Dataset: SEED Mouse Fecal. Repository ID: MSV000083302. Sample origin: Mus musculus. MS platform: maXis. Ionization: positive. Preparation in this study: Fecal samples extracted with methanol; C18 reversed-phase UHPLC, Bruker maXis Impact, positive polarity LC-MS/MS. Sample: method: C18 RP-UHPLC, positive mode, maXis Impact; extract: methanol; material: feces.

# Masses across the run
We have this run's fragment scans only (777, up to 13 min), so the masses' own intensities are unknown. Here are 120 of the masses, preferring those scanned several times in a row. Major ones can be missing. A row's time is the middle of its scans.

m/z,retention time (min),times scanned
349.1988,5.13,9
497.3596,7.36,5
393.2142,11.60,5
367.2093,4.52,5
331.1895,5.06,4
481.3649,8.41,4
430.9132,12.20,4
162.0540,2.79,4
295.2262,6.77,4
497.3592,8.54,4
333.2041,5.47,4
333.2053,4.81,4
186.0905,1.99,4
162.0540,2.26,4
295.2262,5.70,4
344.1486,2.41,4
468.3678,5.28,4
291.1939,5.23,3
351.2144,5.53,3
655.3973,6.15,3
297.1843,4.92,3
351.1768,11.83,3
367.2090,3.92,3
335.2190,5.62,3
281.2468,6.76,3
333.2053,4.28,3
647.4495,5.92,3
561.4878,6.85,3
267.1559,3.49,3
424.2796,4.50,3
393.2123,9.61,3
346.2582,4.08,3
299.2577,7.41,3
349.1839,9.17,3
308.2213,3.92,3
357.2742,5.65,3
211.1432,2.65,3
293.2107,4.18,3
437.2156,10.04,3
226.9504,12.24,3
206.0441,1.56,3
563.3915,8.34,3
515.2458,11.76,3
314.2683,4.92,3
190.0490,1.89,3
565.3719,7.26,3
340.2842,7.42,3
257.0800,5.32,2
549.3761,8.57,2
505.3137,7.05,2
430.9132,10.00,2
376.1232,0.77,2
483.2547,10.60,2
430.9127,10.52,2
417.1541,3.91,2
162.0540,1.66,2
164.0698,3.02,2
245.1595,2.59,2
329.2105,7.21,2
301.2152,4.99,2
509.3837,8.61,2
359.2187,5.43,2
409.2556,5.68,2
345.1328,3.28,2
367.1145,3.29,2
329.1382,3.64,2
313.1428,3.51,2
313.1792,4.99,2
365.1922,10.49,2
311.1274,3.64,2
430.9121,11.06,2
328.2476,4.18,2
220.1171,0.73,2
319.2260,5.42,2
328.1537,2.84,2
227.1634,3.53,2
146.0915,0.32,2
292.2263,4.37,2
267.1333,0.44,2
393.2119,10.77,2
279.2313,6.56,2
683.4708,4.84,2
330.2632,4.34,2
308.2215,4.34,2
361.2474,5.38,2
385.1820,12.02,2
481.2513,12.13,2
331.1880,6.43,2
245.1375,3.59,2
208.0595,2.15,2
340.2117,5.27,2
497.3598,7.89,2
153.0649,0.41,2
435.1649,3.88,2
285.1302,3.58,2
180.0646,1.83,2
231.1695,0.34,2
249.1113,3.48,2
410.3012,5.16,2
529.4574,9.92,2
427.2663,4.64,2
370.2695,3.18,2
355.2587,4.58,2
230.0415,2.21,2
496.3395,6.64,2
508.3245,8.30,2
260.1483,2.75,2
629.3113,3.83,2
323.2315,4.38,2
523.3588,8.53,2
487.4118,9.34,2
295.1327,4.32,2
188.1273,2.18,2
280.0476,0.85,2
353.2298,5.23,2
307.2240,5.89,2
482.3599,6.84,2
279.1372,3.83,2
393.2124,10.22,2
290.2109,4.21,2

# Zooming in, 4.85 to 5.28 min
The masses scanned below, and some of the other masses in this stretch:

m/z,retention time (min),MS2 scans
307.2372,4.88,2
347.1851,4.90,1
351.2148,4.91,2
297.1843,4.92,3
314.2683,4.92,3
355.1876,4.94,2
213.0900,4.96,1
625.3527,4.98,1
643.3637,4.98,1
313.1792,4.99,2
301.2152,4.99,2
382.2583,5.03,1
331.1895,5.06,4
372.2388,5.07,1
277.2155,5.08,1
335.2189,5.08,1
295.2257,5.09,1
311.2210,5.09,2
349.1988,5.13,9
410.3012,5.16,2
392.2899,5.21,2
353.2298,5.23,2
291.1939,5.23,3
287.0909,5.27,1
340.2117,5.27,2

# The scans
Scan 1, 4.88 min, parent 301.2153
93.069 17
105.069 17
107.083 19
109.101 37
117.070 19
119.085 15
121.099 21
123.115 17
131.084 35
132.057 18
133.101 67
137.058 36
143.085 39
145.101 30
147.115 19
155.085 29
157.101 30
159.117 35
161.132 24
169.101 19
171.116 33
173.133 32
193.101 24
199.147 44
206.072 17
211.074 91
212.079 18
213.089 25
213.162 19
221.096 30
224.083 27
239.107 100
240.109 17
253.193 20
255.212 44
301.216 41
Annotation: Composition C20H29O2+; not identified further.
Peaks:
301.216 = C20H29O2+ (precursor)
253.193 = C19H25+ loss of CH4O2
213.162 = C16H21+ loss of C4H8O2
199.147 = C15H19+ loss of C5H10O2
171.116 = C13H15+ loss of C7H14O2
169.101 = C13H13+ loss of C7H16O2
161.132 = C12H17+ loss of C8H12O2
159.117 = C12H15+ loss of C8H14O2
157.101 = C12H13+ loss of C8H16O2
155.085 = C12H11+ loss of C8H18O2
147.115 = C11H15+ loss of C9H14O2
145.101 = C11H13+ loss of C9H16O2
143.085 = C11H11+ loss of C9H18O2
137.058 = C8H9O2+ loss of C12H20
131.084 = C10H11+ loss of C10H18O2
119.085 = C9H11+ loss of C11H18O2
117.070 = C9H9+ loss of C11H20O2
109.101 = C8H13+ loss of C12H16O2
105.069 = C8H9+ loss of C12H20O2
93.069 = C7H9+

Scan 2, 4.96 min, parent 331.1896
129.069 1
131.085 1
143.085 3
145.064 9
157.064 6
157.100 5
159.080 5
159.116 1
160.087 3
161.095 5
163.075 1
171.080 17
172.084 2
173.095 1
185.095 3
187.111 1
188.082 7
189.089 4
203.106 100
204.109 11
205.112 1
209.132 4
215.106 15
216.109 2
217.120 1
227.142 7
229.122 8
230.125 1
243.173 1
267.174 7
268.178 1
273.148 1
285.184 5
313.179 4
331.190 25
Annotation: Composition C20H27O4+; not identified further.
Peaks:
331.190 = C20H27O4+ (precursor)
313.179 = C20H25O3+ loss of H2O
285.184 = C19H25O2+ loss of CH2O2
267.174 = C19H23O+ loss of CH2O2 + H2O
229.122 = C15H17O2+ loss of C5H10O2
227.142 = C16H19O+ loss of C4H8O3
215.106 = C14H15O2+ loss of C6H12O2
203.106 = C13H15O2+ loss of C7H12O2
171.080 = C12H11O+ loss of C8H16O3
161.095 = C11H13O+ loss of C9H14O3
159.080 = C11H11O+ loss of C9H16O3
157.100 = C12H13+ loss of C8H14O4
157.064 = C11H9O+ loss of C9H18O3
145.064 = C10H9O+ loss of C10H18O3

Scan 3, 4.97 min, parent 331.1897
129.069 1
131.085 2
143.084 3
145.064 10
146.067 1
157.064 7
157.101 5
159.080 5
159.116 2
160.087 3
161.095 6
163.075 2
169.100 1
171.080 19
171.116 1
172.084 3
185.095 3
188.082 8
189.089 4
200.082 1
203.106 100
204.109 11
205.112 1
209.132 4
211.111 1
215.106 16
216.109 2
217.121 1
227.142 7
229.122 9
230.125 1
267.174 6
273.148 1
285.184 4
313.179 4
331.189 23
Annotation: Composition C20H27O4+; not identified further.
Peaks:
331.189 = C20H27O4+ (precursor)
285.184 = C19H25O2+ loss of CH2O2
267.174 = C19H23O+ loss of CH2O2 + H2O
229.122 = C15H17O2+ loss of C5H10O2
227.142 = C16H19O+ loss of C4H8O3
215.106 = C14H15O2+ loss of C6H12O2
203.106 = C13H15O2+ loss of C7H12O2
189.089 = C12H13O2+ loss of C8H14O2
171.080 = C12H11O+ loss of C8H16O3
161.095 = C11H13O+ loss of C9H14O3
159.080 = C11H11O+ loss of C9H16O3
157.101 = C12H13+ loss of C8H14O4
157.064 = C11H9O+ loss of C9H18O3
145.064 = C10H9O+ loss of C10H18O3

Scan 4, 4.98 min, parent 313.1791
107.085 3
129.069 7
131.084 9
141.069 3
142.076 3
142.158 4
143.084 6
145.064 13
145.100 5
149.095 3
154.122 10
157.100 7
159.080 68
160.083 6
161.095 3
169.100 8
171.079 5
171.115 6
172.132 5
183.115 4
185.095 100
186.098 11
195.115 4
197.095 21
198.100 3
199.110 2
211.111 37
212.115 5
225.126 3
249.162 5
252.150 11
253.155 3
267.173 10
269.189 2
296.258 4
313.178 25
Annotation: Composition C20H25O3+; not identified further. Likely class: Prenol lipids.
Peaks:
313.178 = C20H25O3+ (precursor)
267.173 = C19H23O+ loss of CH2O2
252.150 = C18H20O+•
249.162 = C19H21+ loss of CH2O2 + H2O
211.111 = C15H15O+ loss of C5H10O2
197.095 = C14H13O+ loss of C6H12O2
185.095 = C13H13O+ loss of C7H12O2
183.115 = C14H15+ loss of C6H10O3
171.115 = C13H15+ loss of C7H10O3
171.079 = C12H11O+ loss of C8H14O2
169.100 = C13H13+ loss of C7H12O3
159.080 = C11H11O+ loss of C9H14O2
157.100 = C12H13+ loss of C8H12O3
145.100 = C11H13+ loss of C9H12O3
145.064 = C10H9O+ loss of C10H16O2
143.084 = C11H11+ loss of C9H14O3
131.084 = C10H11+ loss of C10H14O3
129.069 = C10H9+ loss of C10H16O3

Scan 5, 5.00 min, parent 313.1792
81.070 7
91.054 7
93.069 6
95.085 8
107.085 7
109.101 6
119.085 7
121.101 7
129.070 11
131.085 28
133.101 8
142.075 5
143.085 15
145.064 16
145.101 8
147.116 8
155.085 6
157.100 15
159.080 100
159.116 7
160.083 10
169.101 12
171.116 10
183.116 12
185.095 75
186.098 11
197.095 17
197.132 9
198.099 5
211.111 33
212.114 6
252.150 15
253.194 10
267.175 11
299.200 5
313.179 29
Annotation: Composition C20H25O3+; not identified further. Likely class: Prenol lipids.
Peaks:
313.179 = C20H25O3+ (precursor)
252.150 = C18H20O+•
211.111 = C15H15O+ loss of C5H10O2
197.132 = C15H17+ loss of C5H8O3
197.095 = C14H13O+ loss of C6H12O2
185.095 = C13H13O+ loss of C7H12O2
183.116 = C14H15+ loss of C6H10O3
171.116 = C13H15+ loss of C7H10O3
169.101 = C13H13+ loss of C7H12O3
159.116 = C12H15+ loss of C8H10O3
159.080 = C11H11O+ loss of C9H14O2
157.100 = C12H13+ loss of C8H12O3
155.085 = C12H11+ loss of C8H14O3
147.116 = C11H15+ loss of C9H10O3
145.101 = C11H13+ loss of C9H12O3
145.064 = C10H9O+ loss of C10H16O2
143.085 = C11H11+ loss of C9H14O3
131.085 = C10H11+ loss of C10H14O3
121.101 = C9H13+ loss of C11H12O3
119.085 = C9H11+ loss of C11H14O3
109.101 = C8H13+
107.085 = C8H11+
95.085 = C7H11+
93.069 = C7H9+
91.054 = C7H7+
81.070 = C6H9+

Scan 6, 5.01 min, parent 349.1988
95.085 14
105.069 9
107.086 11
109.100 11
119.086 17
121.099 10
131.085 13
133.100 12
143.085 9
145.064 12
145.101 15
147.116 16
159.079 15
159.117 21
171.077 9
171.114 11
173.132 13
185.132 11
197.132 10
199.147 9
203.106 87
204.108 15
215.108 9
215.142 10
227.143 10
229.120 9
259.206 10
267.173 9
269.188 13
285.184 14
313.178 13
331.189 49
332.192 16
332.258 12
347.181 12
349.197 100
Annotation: Mass differences fit 2 H2O to 313.178. Ranked ion formulas (unconfirmed): C20H29O5+ 0.82. If C20H29O5+: peaks explained: 331.189 C20H27O4+, 313.178 C20H25O3+, 285.184 C19H25O2+, 269.188 C19H25O+, 267.173 C19H23O+, 227.143 C16H19O+, 215.142 C15H19O+, 203.106 C13H15O2+, 199.147 C15H19+, 197.132 C15H17+, 185.132 C14H17+, 173.132 C13H17+, 159.117 C12H15+, 159.079 C11H11O+, 147.116 C11H15+, 145.101 C11H13+, 145.064 C10H9O+, 143.085 C11H11+, 131.085 C10H11+, 119.086 C9H11+, 109.100 C8H13+, 107.086 C8H11+, 105.069 C8H9+, 95.085 C7H11+. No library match. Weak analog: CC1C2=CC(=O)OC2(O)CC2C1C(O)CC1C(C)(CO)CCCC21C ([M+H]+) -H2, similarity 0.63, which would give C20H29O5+.

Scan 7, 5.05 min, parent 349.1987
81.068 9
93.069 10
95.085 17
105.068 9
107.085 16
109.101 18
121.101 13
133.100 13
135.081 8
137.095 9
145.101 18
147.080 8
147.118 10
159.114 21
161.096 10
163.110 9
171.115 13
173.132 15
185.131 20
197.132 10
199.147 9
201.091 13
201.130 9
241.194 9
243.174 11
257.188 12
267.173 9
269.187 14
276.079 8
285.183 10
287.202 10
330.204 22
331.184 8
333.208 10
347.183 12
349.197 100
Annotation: Ion formula probably C20H29O5+. A better scan would help confirm this.
Peaks:
349.197 = C20H29O5+ (precursor)
285.183 = C19H25O2+ loss of CH2O2 + H2O
267.173 = C19H23O+
257.188 = C18H25O+ loss of C2H4O4
241.194 = C18H25+ loss of C2H4O5
199.147 = C15H19+ loss of C5H10O5
197.132 = C15H17+ loss of C5H12O5
185.131 = C14H17+ loss of C6H12O5
173.132 = C13H17+ loss of C7H12O5
163.110 = C11H15O+ loss of C9H14O4
161.096 = C11H13O+ loss of C9H16O4
147.080 = C10H11O+
145.101 = C11H13+
137.095 = C9H13O+
135.081 = C9H11O+
121.101 = C9H13+
109.101 = C8H13+
107.085 = C8H11+
105.068 = C8H9+
95.085 = C7H11+
93.069 = C7H9+

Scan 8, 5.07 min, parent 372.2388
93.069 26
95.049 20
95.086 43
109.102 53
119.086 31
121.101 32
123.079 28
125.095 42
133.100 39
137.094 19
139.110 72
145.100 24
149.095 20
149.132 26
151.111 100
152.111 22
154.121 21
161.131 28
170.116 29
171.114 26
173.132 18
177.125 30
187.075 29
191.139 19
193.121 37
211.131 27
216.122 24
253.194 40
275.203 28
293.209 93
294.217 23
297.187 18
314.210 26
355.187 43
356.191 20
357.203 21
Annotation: Fragments with one fitting formula: 161.131 C12H17+, 151.111 C10H15O+, 149.132 C11H17+, 149.095 C10H13O+, 145.100 C11H13+, 121.101 C9H13+, 95.086 C7H11+, 95.049 C6H7O+, 93.069 C7H9+. Formula: undetermined. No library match.

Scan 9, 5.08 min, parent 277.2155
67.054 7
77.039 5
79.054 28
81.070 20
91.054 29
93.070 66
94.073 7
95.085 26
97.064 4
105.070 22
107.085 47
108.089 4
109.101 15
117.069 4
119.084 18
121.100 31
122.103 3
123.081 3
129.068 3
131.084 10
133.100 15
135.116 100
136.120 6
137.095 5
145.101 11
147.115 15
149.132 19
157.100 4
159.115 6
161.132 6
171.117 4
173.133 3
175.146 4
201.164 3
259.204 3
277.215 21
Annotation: Composition C18H29O2+; not identified further.
Peaks:
277.215 = C18H29O2+ (precursor)
161.132 = C12H17+ loss of C6H12O2
159.115 = C12H15+ loss of C6H14O2
149.132 = C11H17+ loss of C7H12O2
147.115 = C11H15+ loss of C7H14O2
145.101 = C11H13+ loss of C7H16O2
137.095 = C9H13O+ loss of C9H16O
135.116 = C10H15+ loss of C8H14O2
121.100 = C9H13+ loss of C9H16O2
119.084 = C9H11+ loss of C9H18O2
109.101 = C8H13+ loss of C10H16O2
107.085 = C8H11+ loss of C10H18O2
105.070 = C8H9+ loss of C10H20O2
95.085 = C7H11+ loss of C11H18O2
93.070 = C7H9+ loss of C11H20O2
91.054 = C7H7+ loss of C11H22O2
81.070 = C6H9+ loss of C12H20O2
79.054 = C6H7+ loss of C12H22O2
77.039 = C6H5+
67.054 = C5H7+

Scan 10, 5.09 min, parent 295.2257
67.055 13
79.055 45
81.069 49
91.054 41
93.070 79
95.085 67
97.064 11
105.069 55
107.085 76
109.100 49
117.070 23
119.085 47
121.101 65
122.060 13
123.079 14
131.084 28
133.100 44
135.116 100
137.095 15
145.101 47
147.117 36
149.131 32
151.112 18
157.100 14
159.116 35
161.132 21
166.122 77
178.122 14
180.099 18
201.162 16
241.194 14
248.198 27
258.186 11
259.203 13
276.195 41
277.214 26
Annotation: Composition C18H31O3+; not identified further.
Peaks:
277.214 = C18H29O2+ loss of H2O
259.203 = C18H27O+ loss of 2 H2O
241.194 = C18H25+ loss of 3 H2O
161.132 = C12H17+ loss of C6H14O3
159.116 = C12H15+
157.100 = C12H13+
151.112 = C10H15O+ loss of C8H16O2
149.131 = C11H17+ loss of C7H14O3
147.117 = C11H15+ loss of C7H16O3
145.101 = C11H13+
137.095 = C9H13O+ loss of C9H18O2
135.116 = C10H15+ loss of C8H16O3
131.084 = C10H11+
121.101 = C9H13+ loss of C9H18O3
119.085 = C9H11+ loss of C9H20O3
117.070 = C9H9+
109.100 = C8H13+ loss of C10H18O3
107.085 = C8H11+ loss of C10H20O3
105.069 = C8H9+ loss of C10H22O3
97.064 = C6H9O+ loss of C12H22O2
95.085 = C7H11+
93.070 = C7H9+
91.054 = C7H7+
81.069 = C6H9+
79.055 = C6H7+

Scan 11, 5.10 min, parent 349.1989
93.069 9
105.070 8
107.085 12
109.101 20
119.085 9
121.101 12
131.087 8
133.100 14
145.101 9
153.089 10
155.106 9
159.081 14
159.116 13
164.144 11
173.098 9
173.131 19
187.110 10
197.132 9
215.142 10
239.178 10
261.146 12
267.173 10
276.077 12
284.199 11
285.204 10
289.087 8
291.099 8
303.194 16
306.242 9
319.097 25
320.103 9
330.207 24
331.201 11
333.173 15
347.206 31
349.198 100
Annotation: Ion formula probably C20H29O5+. A better scan would help confirm this.

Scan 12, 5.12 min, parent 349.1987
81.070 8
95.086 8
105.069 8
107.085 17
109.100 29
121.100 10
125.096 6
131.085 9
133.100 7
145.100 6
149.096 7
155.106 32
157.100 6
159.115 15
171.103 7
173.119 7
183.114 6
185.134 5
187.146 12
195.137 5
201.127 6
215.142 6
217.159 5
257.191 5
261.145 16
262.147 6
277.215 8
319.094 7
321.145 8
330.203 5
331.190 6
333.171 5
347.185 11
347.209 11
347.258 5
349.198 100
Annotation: Ion formula probably C20H29O5+.
Peaks:
349.198 = C20H29O5+ (precursor)
331.190 = C20H27O4+ loss of H2O
277.215 = C18H29O2+ loss of C2O3
215.142 = C15H19O+ loss of C5H10O4
195.137 = C12H19O2+ loss of C8H10O3
187.146 = C14H19+ loss of C6H10O5
159.115 = C12H15+ loss of C8H14O5
157.100 = C12H13+ loss of C8H16O5
155.106 = C9H15O2+ loss of C11H14O3
149.096 = C10H13O+
145.100 = C11H13+
131.085 = C10H11+
125.096 = C8H13O+
121.100 = C9H13+
109.100 = C8H13+
107.085 = C8H11+
105.069 = C8H9+
95.086 = C7H11+
81.070 = C6H9+

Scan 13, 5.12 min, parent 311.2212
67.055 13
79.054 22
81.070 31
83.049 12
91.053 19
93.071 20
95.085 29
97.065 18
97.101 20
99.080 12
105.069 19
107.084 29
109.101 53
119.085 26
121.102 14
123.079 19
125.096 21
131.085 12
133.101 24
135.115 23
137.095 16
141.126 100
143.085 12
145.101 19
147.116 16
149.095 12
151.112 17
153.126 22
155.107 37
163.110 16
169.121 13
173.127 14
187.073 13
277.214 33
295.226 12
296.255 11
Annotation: Composition C18H31O4+; not identified further.
Peaks:
169.121 = C10H17O2+ loss of C8H14O2
163.110 = C11H15O+ loss of C7H16O3
155.107 = C9H15O2+ loss of C9H16O2
153.126 = C10H17O+ loss of C8H14O3
149.095 = C10H13O+ loss of C8H18O3
147.116 = C11H15+ loss of C7H16O4
145.101 = C11H13+
143.085 = C11H11+
141.126 = C9H17O+ loss of C9H14O3
137.095 = C9H13O+ loss of C9H18O3
135.115 = C10H15+ loss of C8H16O4
131.085 = C10H11+
125.096 = C8H13O+ loss of C10H18O3
123.079 = C8H11O+ loss of C10H20O3
119.085 = C9H11+ loss of C9H20O4
109.101 = C8H13+
107.084 = C8H11+
105.069 = C8H9+
99.080 = C6H11O+
97.101 = C7H13+
97.065 = C6H9O+
95.085 = C7H11+
91.053 = C7H7+
83.049 = C5H7O+
81.070 = C6H9+
79.054 = C6H7+

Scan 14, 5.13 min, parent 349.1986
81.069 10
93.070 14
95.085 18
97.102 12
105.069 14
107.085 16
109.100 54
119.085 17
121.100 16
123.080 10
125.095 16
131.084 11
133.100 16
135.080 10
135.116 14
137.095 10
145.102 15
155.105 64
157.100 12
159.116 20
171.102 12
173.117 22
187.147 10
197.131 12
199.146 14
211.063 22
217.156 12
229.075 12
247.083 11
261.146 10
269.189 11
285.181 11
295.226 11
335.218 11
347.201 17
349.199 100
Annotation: Composition C20H29O5+; not identified further. A better scan would help confirm this.
Peaks:
349.199 = C20H29O5+ (precursor)
269.189 = C19H25O+ loss of CH4O4
261.146 = C16H21O3+ loss of C4H8O2
199.146 = C15H19+ loss of C5H10O5
197.131 = C15H17+ loss of C5H12O5
187.147 = C14H19+ loss of C6H10O5
173.117 = C9H17O3+ loss of C11H12O2
159.116 = C12H15+ loss of C8H14O5
157.100 = C12H13+ loss of C8H16O5
155.105 = C9H15O2+ loss of C11H14O3
137.095 = C9H13O+
135.116 = C10H15+
135.080 = C9H11O+
131.084 = C10H11+
125.095 = C8H13O+
123.080 = C8H11O+
121.100 = C9H13+
119.085 = C9H11+
109.100 = C8H13+
107.085 = C8H11+
105.069 = C8H9+
97.102 = C7H13+
95.085 = C7H11+
93.070 = C7H9+
81.069 = C6H9+

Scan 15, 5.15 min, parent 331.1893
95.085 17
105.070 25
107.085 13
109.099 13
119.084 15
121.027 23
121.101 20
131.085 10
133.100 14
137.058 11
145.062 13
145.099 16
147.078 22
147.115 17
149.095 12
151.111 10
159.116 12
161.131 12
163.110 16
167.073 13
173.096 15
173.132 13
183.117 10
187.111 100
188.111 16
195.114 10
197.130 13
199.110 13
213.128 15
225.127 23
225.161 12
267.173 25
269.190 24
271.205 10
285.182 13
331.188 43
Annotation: Likely formula C20H26O4 ([M+H]+, ion C20H27O4+).
Peaks:
331.188 = C20H27O4+ (precursor)
285.182 = C19H25O2+ loss of CH2O2
269.190 = C19H25O+ loss of CH2O3
267.173 = C19H23O+ loss of CH2O2 + H2O
225.127 = C16H17O+ loss of C4H10O3
199.110 = C14H15O+ loss of C6H12O3
197.130 = C15H17+ loss of C5H10O4
187.111 = C13H15O+ loss of C7H12O3
173.132 = C13H17+ loss of C7H10O4
173.096 = C12H13O+ loss of C8H14O3
161.131 = C12H17+ loss of C8H10O4
159.116 = C12H15+ loss of C8H12O4
151.111 = C10H15O+ loss of C10H12O3
149.095 = C10H13O+ loss of C10H14O3
147.115 = C11H15+ loss of C9H12O4
137.058 = C8H9O2+ loss of C12H18O2
131.085 = C10H11+
121.101 = C9H13+
121.027 = C7H5O2+
119.084 = C9H11+
107.085 = C8H11+
105.070 = C8H9+
95.085 = C7H11+

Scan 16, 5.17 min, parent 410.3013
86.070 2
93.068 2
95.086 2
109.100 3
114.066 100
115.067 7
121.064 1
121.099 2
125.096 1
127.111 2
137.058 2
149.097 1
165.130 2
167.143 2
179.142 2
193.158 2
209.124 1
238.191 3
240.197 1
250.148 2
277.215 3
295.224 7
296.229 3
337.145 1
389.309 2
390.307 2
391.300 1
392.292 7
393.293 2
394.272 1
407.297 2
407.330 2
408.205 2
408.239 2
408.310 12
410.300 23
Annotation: Fragments with one fitting formula: 114.066 C4H8N3O+. Ranked ion formulas (unconfirmed): C22H40N3O4+ 0.43. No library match.

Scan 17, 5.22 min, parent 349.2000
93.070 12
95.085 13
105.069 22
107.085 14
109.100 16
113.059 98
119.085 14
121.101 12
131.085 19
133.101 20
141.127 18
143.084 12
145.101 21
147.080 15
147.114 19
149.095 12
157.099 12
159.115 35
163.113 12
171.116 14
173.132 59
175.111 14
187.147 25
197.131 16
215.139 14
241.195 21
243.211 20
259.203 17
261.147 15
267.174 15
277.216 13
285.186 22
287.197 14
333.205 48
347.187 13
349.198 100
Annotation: Likely formula C20H28O5 ([M+H]+, ion C20H29O5+).
Peaks:
349.198 = C20H29O5+ (precursor)
267.174 = C19H23O+
261.147 = C16H21O3+ loss of C4H8O2
197.131 = C15H17+ loss of C5H12O5
187.147 = C14H19+ loss of C6H10O5
175.111 = C12H15O+ loss of C8H14O4
173.132 = C13H17+ loss of C7H12O5
171.116 = C13H15+ loss of C7H14O5
159.115 = C12H15+ loss of C8H14O5
157.099 = C12H13+ loss of C8H16O5
149.095 = C10H13O+
147.080 = C10H11O+
145.101 = C11H13+
141.127 = C9H17O+
131.085 = C10H11+
121.101 = C9H13+
119.085 = C9H11+
113.059 = C6H9O2+
109.100 = C8H13+
107.085 = C8H11+
105.069 = C8H9+
95.085 = C7H11+
93.070 = C7H9+

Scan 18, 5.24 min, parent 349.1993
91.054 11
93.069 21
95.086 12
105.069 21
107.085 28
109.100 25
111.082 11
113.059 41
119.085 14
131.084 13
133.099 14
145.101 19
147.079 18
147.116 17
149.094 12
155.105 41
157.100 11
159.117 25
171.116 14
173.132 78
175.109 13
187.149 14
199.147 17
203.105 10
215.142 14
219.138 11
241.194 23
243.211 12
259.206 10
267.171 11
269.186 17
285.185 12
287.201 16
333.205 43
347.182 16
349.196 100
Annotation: Fragments with one fitting formula: 173.132 C13H17+, 171.116 C13H15+, 157.100 C12H13+, 147.116 C11H15+, 145.101 C11H13+, 131.084 C10H11+, 119.085 C9H11+, 109.100 C8H13+, 107.085 C8H11+, 105.069 C8H9+, 95.086 C7H11+, 93.069 C7H9+, 91.054 C7H7+. Formula: undetermined. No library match.

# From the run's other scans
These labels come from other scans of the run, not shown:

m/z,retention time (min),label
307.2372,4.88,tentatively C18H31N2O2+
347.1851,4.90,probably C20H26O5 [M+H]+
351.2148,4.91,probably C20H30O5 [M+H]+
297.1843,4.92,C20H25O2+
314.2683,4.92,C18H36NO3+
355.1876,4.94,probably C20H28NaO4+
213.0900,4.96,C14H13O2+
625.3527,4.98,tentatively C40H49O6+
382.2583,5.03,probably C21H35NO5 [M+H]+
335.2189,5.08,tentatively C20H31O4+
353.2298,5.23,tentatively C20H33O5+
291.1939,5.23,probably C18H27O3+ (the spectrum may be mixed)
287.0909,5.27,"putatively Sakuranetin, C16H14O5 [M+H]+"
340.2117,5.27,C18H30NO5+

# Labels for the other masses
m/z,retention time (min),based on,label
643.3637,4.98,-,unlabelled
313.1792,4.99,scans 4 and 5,C20H25O3+
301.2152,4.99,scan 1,C20H29O2+
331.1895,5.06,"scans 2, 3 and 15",probably C20H26O4 [M+H]+
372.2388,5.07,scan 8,unlabelled
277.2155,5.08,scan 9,C18H29O2+
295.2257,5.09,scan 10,C18H31O3+
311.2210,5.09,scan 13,C18H31O4+
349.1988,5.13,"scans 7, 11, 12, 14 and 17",probably C20H28O5 [M+H]+
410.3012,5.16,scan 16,unlabelled
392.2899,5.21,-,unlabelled